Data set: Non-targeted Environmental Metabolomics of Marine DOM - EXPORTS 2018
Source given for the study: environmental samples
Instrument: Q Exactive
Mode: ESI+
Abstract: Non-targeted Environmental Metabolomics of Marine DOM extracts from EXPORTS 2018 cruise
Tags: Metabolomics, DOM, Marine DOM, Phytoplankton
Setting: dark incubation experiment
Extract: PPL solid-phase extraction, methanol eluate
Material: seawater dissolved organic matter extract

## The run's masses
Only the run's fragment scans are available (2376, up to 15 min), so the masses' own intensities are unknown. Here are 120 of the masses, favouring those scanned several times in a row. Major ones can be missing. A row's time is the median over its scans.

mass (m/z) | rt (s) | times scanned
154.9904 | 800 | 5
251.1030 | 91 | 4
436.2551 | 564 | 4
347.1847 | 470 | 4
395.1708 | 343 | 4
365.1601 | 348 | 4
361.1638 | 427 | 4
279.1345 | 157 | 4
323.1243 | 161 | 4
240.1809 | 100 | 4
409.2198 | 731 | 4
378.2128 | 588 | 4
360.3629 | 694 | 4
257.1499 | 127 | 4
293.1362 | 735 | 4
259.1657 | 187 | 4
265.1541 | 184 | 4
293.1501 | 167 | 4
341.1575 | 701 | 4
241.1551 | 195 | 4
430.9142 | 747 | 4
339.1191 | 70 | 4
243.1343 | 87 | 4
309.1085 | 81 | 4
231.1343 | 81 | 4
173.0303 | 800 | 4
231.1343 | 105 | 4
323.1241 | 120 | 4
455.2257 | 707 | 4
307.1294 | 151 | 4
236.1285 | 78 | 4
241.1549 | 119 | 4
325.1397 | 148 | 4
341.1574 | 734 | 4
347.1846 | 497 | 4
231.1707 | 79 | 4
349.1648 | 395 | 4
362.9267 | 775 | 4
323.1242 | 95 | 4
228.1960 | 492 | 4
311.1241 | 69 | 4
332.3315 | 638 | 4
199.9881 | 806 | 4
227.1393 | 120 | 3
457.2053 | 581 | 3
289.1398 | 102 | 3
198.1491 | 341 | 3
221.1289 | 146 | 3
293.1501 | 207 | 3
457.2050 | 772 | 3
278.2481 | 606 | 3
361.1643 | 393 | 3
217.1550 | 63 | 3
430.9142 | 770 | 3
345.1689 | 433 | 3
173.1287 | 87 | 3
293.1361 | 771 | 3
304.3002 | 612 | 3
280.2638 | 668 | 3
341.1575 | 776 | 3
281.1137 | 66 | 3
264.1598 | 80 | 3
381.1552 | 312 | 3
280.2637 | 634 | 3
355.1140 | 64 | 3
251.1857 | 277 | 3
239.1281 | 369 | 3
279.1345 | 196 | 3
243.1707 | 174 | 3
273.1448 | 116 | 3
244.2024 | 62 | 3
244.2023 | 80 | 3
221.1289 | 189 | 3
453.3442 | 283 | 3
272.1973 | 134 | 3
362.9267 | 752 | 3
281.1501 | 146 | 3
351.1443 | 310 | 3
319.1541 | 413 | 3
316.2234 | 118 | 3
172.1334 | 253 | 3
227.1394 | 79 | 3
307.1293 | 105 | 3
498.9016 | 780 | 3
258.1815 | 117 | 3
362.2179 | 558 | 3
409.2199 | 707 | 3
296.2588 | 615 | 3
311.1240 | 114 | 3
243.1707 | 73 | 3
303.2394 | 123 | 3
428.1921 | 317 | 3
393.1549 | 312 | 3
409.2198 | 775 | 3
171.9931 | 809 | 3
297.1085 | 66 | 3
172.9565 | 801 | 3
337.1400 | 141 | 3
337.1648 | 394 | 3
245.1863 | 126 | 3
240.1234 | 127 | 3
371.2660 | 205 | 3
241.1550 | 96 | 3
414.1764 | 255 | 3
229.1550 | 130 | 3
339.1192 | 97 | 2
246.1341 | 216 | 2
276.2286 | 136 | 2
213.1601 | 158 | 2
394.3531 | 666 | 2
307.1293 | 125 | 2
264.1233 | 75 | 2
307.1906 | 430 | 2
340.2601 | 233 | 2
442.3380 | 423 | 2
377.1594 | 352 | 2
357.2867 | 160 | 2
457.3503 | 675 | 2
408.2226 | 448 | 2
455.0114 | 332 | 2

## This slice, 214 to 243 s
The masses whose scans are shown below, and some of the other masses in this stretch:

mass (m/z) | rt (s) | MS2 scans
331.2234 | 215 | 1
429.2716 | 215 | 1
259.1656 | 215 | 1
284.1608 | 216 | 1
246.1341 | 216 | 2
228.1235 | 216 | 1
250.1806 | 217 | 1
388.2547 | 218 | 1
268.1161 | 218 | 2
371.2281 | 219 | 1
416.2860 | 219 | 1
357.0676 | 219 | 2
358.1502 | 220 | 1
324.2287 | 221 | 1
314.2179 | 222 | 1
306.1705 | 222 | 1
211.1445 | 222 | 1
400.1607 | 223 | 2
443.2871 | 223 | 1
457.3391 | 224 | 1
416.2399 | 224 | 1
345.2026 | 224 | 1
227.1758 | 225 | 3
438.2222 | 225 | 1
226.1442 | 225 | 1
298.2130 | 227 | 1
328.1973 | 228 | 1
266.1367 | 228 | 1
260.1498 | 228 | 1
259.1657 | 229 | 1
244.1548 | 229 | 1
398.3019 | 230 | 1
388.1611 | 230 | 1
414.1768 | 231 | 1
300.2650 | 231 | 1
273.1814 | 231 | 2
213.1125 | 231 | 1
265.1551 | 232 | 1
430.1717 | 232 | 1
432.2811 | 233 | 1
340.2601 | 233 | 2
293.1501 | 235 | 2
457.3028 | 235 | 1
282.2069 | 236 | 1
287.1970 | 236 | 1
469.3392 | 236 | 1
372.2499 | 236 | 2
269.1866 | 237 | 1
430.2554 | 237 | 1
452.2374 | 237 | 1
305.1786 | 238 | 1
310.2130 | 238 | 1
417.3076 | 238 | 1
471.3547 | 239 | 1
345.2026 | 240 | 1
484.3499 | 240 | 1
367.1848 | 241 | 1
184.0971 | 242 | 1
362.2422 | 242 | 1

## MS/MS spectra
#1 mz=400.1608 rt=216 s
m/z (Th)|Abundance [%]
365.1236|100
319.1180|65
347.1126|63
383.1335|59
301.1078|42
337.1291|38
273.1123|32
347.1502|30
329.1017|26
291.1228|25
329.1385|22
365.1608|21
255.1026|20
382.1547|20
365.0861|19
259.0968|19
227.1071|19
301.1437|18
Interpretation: C18H26NO9+; most likely C18H22O9 as [M+NH4]+. No structure assigned.

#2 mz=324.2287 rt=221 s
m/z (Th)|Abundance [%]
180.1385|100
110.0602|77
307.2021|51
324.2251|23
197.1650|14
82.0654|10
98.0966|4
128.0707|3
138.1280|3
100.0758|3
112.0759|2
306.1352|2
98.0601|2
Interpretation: The ion is C17H30N3O3+.

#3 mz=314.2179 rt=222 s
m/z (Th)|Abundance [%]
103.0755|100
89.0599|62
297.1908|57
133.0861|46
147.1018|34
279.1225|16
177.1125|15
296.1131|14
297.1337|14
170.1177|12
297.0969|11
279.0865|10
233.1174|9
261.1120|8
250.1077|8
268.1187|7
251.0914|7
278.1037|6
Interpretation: C13H32NO7+; most likely C13H28O7 as [M+NH4]+. No structure assigned.
Candidates for C13H28O7 [M+NH4]+, with the chance of each: hexaethylene glycol monomethyl ether, COCCOCCOCCOCCOCCOCCO: 0.46; none of these: 0.54

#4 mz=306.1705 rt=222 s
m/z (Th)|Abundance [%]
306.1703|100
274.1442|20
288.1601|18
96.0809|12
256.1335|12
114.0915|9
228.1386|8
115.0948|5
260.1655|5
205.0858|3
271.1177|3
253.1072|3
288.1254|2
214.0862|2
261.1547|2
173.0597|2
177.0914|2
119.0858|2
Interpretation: C17H24NO4+; most likely C17H23NO4 as [M+H]+. No structure assigned.

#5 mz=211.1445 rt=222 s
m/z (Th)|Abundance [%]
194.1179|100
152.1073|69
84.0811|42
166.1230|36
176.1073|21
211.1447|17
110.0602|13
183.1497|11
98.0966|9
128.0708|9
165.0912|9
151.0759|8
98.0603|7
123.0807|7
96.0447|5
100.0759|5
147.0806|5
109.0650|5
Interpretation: The ion is C11H19N2O2+.

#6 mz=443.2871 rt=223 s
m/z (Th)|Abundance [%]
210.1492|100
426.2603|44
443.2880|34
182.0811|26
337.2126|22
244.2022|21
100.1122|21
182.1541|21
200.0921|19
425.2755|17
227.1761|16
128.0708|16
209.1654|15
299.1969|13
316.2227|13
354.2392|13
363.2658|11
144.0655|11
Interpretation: C21H39N4O6+; most likely C21H38N4O6 as [M+H]+. No structure assigned.

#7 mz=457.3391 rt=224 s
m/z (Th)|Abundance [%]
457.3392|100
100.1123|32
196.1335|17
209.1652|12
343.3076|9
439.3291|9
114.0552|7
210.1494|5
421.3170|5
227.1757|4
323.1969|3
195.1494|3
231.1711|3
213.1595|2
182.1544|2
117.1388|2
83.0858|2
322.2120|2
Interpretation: C23H45N4O5+; most likely C23H44N4O5 as [M+H]+. No structure assigned.

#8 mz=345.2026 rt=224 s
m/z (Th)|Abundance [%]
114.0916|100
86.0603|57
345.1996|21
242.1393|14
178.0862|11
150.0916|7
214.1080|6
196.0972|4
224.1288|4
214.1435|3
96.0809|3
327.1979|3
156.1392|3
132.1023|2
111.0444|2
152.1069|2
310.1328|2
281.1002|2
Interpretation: C16H29N2O6+; most likely C16H28N2O6 as [M+H]+. No structure assigned.
Candidates for C16H28N2O6 [M+H]+, with the chance of each: O=C(O)CCCNC(=O)CCCCCCC(=O)NCCCC(=O)O: 0.15; O=C(O)CCCCCNC(=O)CCCCC(=O)NCCCC(=O)O (in silico): 0.14; none of these: 0.71

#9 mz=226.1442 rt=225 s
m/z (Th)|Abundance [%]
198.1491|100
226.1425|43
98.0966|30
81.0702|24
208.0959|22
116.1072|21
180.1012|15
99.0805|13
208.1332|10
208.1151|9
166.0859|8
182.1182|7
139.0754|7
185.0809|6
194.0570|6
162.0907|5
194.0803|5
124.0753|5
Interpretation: The ion is C12H20NO3+.

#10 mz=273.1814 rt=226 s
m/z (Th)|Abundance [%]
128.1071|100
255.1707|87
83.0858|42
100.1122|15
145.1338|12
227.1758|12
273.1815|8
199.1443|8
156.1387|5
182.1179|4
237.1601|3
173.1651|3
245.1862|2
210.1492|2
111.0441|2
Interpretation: C13H25N2O4+; most likely C13H24N2O4 as [M+H]+. No structure assigned.

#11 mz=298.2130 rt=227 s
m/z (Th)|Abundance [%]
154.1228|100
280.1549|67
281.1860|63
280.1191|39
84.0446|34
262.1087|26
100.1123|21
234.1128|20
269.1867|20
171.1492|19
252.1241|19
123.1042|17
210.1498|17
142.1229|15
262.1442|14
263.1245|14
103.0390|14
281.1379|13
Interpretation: Best ion formula, uncertain: C15H28N3O3+.

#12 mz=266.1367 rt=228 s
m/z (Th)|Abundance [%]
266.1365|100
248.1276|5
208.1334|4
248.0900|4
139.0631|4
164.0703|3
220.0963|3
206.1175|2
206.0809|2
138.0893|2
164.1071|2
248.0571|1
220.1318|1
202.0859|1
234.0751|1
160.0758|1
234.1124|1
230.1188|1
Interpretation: Best ion formula, uncertain: C12H21NNaO4+. This ion alone may not settle the call.

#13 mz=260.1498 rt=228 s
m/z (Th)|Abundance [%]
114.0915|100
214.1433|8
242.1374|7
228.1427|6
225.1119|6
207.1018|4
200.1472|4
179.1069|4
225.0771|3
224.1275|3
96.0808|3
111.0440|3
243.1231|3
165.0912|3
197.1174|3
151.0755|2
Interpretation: C12H22NO5+; most likely C12H21NO5 as [M+H]+. No structure assigned.
Candidates for C12H21NO5 [M+H]+, with the chance of each: 6-(5-carboxypentylamino)-6-oxohexanoic acid, O=C(O)CCCCCNC(=O)CCCCC(=O)O: 0.18; none of these: 0.82

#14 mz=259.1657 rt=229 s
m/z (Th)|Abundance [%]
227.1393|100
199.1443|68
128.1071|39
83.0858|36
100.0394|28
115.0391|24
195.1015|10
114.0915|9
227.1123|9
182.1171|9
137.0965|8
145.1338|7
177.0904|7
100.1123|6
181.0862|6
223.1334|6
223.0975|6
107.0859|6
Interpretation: C12H23N2O4+; most likely C12H22N2O4 as [M+H]+. No structure assigned. Class: Carboxylic acids and derivatives.

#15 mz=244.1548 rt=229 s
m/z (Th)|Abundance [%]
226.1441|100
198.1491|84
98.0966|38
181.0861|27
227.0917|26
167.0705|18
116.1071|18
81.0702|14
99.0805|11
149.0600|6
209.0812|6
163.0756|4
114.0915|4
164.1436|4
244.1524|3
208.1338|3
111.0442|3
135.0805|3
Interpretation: The ion is C12H22NO4+.

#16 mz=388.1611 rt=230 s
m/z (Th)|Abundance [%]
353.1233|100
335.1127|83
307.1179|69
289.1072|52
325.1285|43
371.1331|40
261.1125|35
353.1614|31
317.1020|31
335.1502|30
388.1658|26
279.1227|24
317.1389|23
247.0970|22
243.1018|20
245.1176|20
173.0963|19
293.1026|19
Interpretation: C17H26NO9+; most likely C17H22O9 as [M+NH4]+. No structure assigned.

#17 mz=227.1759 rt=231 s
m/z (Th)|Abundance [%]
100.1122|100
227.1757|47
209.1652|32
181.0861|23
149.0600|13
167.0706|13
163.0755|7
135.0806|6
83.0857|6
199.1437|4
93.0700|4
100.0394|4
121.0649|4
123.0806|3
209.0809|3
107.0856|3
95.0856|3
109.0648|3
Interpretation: C12H23N2O2+; most likely C12H22N2O2 as [M+H]+. No structure assigned.

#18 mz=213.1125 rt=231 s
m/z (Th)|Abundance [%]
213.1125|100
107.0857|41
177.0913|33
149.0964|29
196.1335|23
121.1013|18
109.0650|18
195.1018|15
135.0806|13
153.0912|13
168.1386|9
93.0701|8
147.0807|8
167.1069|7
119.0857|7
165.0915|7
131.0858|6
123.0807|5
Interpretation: C11H17O4+; most likely C11H16O4 as [M+H]+. No structure assigned.

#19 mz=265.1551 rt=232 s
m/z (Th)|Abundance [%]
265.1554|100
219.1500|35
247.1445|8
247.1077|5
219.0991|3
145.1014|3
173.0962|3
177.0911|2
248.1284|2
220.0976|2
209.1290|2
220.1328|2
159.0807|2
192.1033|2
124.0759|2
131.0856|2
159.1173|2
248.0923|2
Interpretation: The ion is C14H21N2O3+.

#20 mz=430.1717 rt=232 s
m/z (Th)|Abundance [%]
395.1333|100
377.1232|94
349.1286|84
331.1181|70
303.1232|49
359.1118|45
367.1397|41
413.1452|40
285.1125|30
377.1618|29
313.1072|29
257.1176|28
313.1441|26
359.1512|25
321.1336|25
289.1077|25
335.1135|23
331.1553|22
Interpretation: C19H28NO10+; most likely C19H24O10 as [M+NH4]+. No structure assigned.

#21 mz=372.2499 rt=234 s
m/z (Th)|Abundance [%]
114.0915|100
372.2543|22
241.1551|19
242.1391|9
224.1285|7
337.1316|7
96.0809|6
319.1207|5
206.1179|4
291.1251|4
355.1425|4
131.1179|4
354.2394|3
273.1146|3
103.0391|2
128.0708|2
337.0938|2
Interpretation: C18H34N3O5+; most likely C18H33N3O5 as [M+H]+. No structure assigned.

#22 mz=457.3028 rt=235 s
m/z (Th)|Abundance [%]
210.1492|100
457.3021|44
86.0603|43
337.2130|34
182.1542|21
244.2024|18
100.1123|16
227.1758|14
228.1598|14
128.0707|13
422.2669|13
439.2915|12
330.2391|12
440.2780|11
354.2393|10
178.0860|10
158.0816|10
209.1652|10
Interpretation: C22H41N4O6+; most likely C22H40N4O6 as [M+H]+. No structure assigned. Class: Carboxylic acids and derivatives.
Candidates for C22H40N4O6 [M+H]+, with the chance of each: NC(=O)CCCCC(=O)NCCCCCCNC(=O)CCCCC(=O)NCCCC(=O)O (in silico): 0.16; none of these: 0.84

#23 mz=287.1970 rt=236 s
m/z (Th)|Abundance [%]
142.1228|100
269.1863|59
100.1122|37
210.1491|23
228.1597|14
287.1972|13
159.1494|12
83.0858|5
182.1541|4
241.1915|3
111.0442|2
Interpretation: C14H27N2O4+; most likely C14H26N2O4 as [M+H]+. No structure assigned. Class: Fatty Acyls.
Candidates for C14H26N2O4 [M+H]+, with the chance of each: CC(=O)NCCCCCCNC(=O)CCCCC(=O)O (in silico): 0.17; none of these: 0.83

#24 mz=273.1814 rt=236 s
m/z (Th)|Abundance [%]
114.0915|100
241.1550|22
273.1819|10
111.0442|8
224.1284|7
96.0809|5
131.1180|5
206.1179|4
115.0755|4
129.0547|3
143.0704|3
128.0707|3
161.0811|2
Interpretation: C13H25N2O4+; most likely C13H24N2O4 as [M+H]+. No structure assigned.
Candidates for C13H24N2O4 [M+H]+, with the chance of each: NC(=O)CCCCCNC(=O)CCCCCC(=O)O (in silico): 0.07; COC(=O)CCCCC(=O)NCCCCCC(N)=O (in silico): 0.05; none of these: 0.88

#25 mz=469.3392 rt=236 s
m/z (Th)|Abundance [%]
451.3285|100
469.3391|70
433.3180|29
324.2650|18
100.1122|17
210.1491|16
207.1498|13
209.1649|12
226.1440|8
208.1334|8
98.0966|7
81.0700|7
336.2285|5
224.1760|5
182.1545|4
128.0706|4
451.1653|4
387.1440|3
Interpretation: C24H45N4O5+; most likely C24H44N4O5 as [M+H]+. No structure assigned. Class: Lactams.

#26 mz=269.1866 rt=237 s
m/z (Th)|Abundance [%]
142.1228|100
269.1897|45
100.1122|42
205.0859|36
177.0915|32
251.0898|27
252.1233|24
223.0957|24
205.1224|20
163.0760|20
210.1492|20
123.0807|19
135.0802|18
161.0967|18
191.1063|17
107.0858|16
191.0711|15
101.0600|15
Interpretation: The ion is C14H25N2O3+. This ion alone may not settle the call.

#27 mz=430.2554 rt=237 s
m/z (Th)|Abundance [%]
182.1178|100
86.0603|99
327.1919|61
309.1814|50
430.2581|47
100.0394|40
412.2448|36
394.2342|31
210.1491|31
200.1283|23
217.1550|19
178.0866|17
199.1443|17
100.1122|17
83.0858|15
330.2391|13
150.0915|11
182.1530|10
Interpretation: C20H36N3O7+; most likely C20H35N3O7 as [M+H]+. No structure assigned.
Candidates for C20H35N3O7 [M+H]+, with the chance of each: O=C(O)CCCNC(=O)CCCCC(=O)NCCCCCCNC(=O)CCC(=O)O (in silico): 0.17; none of these: 0.83

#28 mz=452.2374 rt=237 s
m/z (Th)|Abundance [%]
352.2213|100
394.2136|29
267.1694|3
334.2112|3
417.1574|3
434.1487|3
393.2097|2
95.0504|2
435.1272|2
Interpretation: Appears at about the same time as scan 27, and together they fit one molecule, C20H35N3O7, as [M+H]+ there and [M+Na]+ here. That would make the ion C20H35N3NaO7+.

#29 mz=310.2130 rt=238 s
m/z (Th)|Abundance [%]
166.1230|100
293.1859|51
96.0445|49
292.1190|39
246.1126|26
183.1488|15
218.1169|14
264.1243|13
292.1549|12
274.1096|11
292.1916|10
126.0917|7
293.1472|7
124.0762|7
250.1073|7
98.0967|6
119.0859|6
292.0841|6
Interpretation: The ion is C16H28N3O3+.

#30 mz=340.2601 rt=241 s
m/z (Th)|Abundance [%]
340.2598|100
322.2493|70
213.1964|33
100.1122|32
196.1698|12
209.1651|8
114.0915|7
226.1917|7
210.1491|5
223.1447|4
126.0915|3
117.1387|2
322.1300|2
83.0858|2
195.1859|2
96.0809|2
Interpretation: C18H34N3O3+; most likely C18H33N3O3 as [M+H]+. No structure assigned.
Candidates for C18H33N3O3 [M+H]+, with the chance of each: O=C1CCCCCNC(=O)CCCCC(=O)NCCCCCCN1 (in silico): 0.17; O=C1CCCCCNC(=O)CCCCCNC(=O)CCCCCN1: 0.12; none of these: 0.71

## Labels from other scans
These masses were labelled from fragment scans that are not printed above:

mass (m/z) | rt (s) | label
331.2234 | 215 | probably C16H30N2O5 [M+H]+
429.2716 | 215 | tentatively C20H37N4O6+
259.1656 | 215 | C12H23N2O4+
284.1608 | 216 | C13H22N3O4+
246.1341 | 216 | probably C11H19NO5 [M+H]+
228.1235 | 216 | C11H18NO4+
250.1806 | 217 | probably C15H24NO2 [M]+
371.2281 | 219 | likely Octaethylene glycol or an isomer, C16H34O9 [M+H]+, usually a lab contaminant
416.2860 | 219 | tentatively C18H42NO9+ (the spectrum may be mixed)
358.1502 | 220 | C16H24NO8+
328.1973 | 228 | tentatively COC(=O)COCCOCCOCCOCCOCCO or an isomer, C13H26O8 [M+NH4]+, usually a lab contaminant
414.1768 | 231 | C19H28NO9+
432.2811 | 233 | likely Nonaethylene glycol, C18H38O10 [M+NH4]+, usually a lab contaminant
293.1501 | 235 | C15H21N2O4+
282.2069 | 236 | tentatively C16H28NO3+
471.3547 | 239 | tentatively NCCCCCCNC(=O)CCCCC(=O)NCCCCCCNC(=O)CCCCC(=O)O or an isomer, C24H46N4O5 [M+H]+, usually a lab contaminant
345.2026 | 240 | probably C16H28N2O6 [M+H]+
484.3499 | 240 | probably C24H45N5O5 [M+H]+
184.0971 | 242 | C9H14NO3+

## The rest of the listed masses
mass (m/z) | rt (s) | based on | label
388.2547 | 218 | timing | probably [M+NH4]+ of the molecule that gives 371.2281 (likely Octaethylene glycol or an isomer), usually a lab contaminant
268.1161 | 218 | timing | probably [M+Na]+ of the molecule that gives 246.1341 (C11H19NO5)
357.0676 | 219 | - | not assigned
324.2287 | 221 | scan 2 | C17H30N3O3+
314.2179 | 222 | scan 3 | probably C13H28O7 [M+NH4]+
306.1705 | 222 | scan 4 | probably C17H23NO4 [M+H]+
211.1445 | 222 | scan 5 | C11H19N2O2+
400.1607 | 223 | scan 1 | probably C18H22O9 [M+NH4]+
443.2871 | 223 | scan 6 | probably C21H38N4O6 [M+H]+
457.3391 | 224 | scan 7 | probably C23H44N4O5 [M+H]+
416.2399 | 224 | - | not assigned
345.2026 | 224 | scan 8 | probably C16H28N2O6 [M+H]+
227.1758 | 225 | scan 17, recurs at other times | probably C12H22N2O2 [M+H]+ (perhaps background, or a peak's tail)
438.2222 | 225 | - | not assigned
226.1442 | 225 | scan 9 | C12H20NO3+
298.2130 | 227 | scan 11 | tentatively C15H28N3O3+
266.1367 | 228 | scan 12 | tentatively C12H21NNaO4+
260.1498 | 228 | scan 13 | probably C12H21NO5 [M+H]+
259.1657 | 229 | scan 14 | probably C12H22N2O4 [M+H]+
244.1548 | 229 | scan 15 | C12H22NO4+
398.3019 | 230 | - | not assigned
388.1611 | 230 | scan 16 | probably C17H22O9 [M+NH4]+
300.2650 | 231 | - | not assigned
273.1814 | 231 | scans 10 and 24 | probably C13H24N2O4 [M+H]+
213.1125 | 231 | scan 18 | probably C11H16O4 [M+H]+
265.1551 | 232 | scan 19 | C14H21N2O3+
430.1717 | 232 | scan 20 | probably C19H24O10 [M+NH4]+
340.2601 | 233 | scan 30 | probably C18H33N3O3 [M+H]+
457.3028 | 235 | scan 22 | probably C22H40N4O6 [M+H]+
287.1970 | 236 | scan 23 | probably C14H26N2O4 [M+H]+
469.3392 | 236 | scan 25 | probably C24H44N4O5 [M+H]+
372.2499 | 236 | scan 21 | probably C18H33N3O5 [M+H]+
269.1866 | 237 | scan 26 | probably C14H25N2O3+
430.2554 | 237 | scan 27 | probably C20H35N3O7 [M+H]+
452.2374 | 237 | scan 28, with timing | probably [M+Na]+ of the molecule that gives 430.2554 (C20H35N3O7)
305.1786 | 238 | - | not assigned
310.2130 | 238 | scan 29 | C16H28N3O3+
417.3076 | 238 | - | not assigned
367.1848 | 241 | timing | probably [M+Na]+ of the molecule that gives 345.2026 (C16H28N2O6)
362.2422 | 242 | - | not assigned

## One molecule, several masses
- At 216 s, 2 masses probably come from one molecule, C11H19NO5: 246.1341 [M+H]+ and 268.1161 [M+Na]+.
- At 219 s, 2 masses probably come from one molecule, likely Octaethylene glycol or an isomer (C16H34O9), usually a lab contaminant: 371.2281 [M+H]+ and 388.2547 [M+NH4]+.
- At 237 s, 2 masses probably come from one molecule, C20H35N3O7: 430.2554 [M+H]+ and 452.2374 [M+Na]+.
- At 240 s, 2 masses probably come from one molecule, C16H28N2O6: 345.2026 [M+H]+ and 367.1848 [M+Na]+.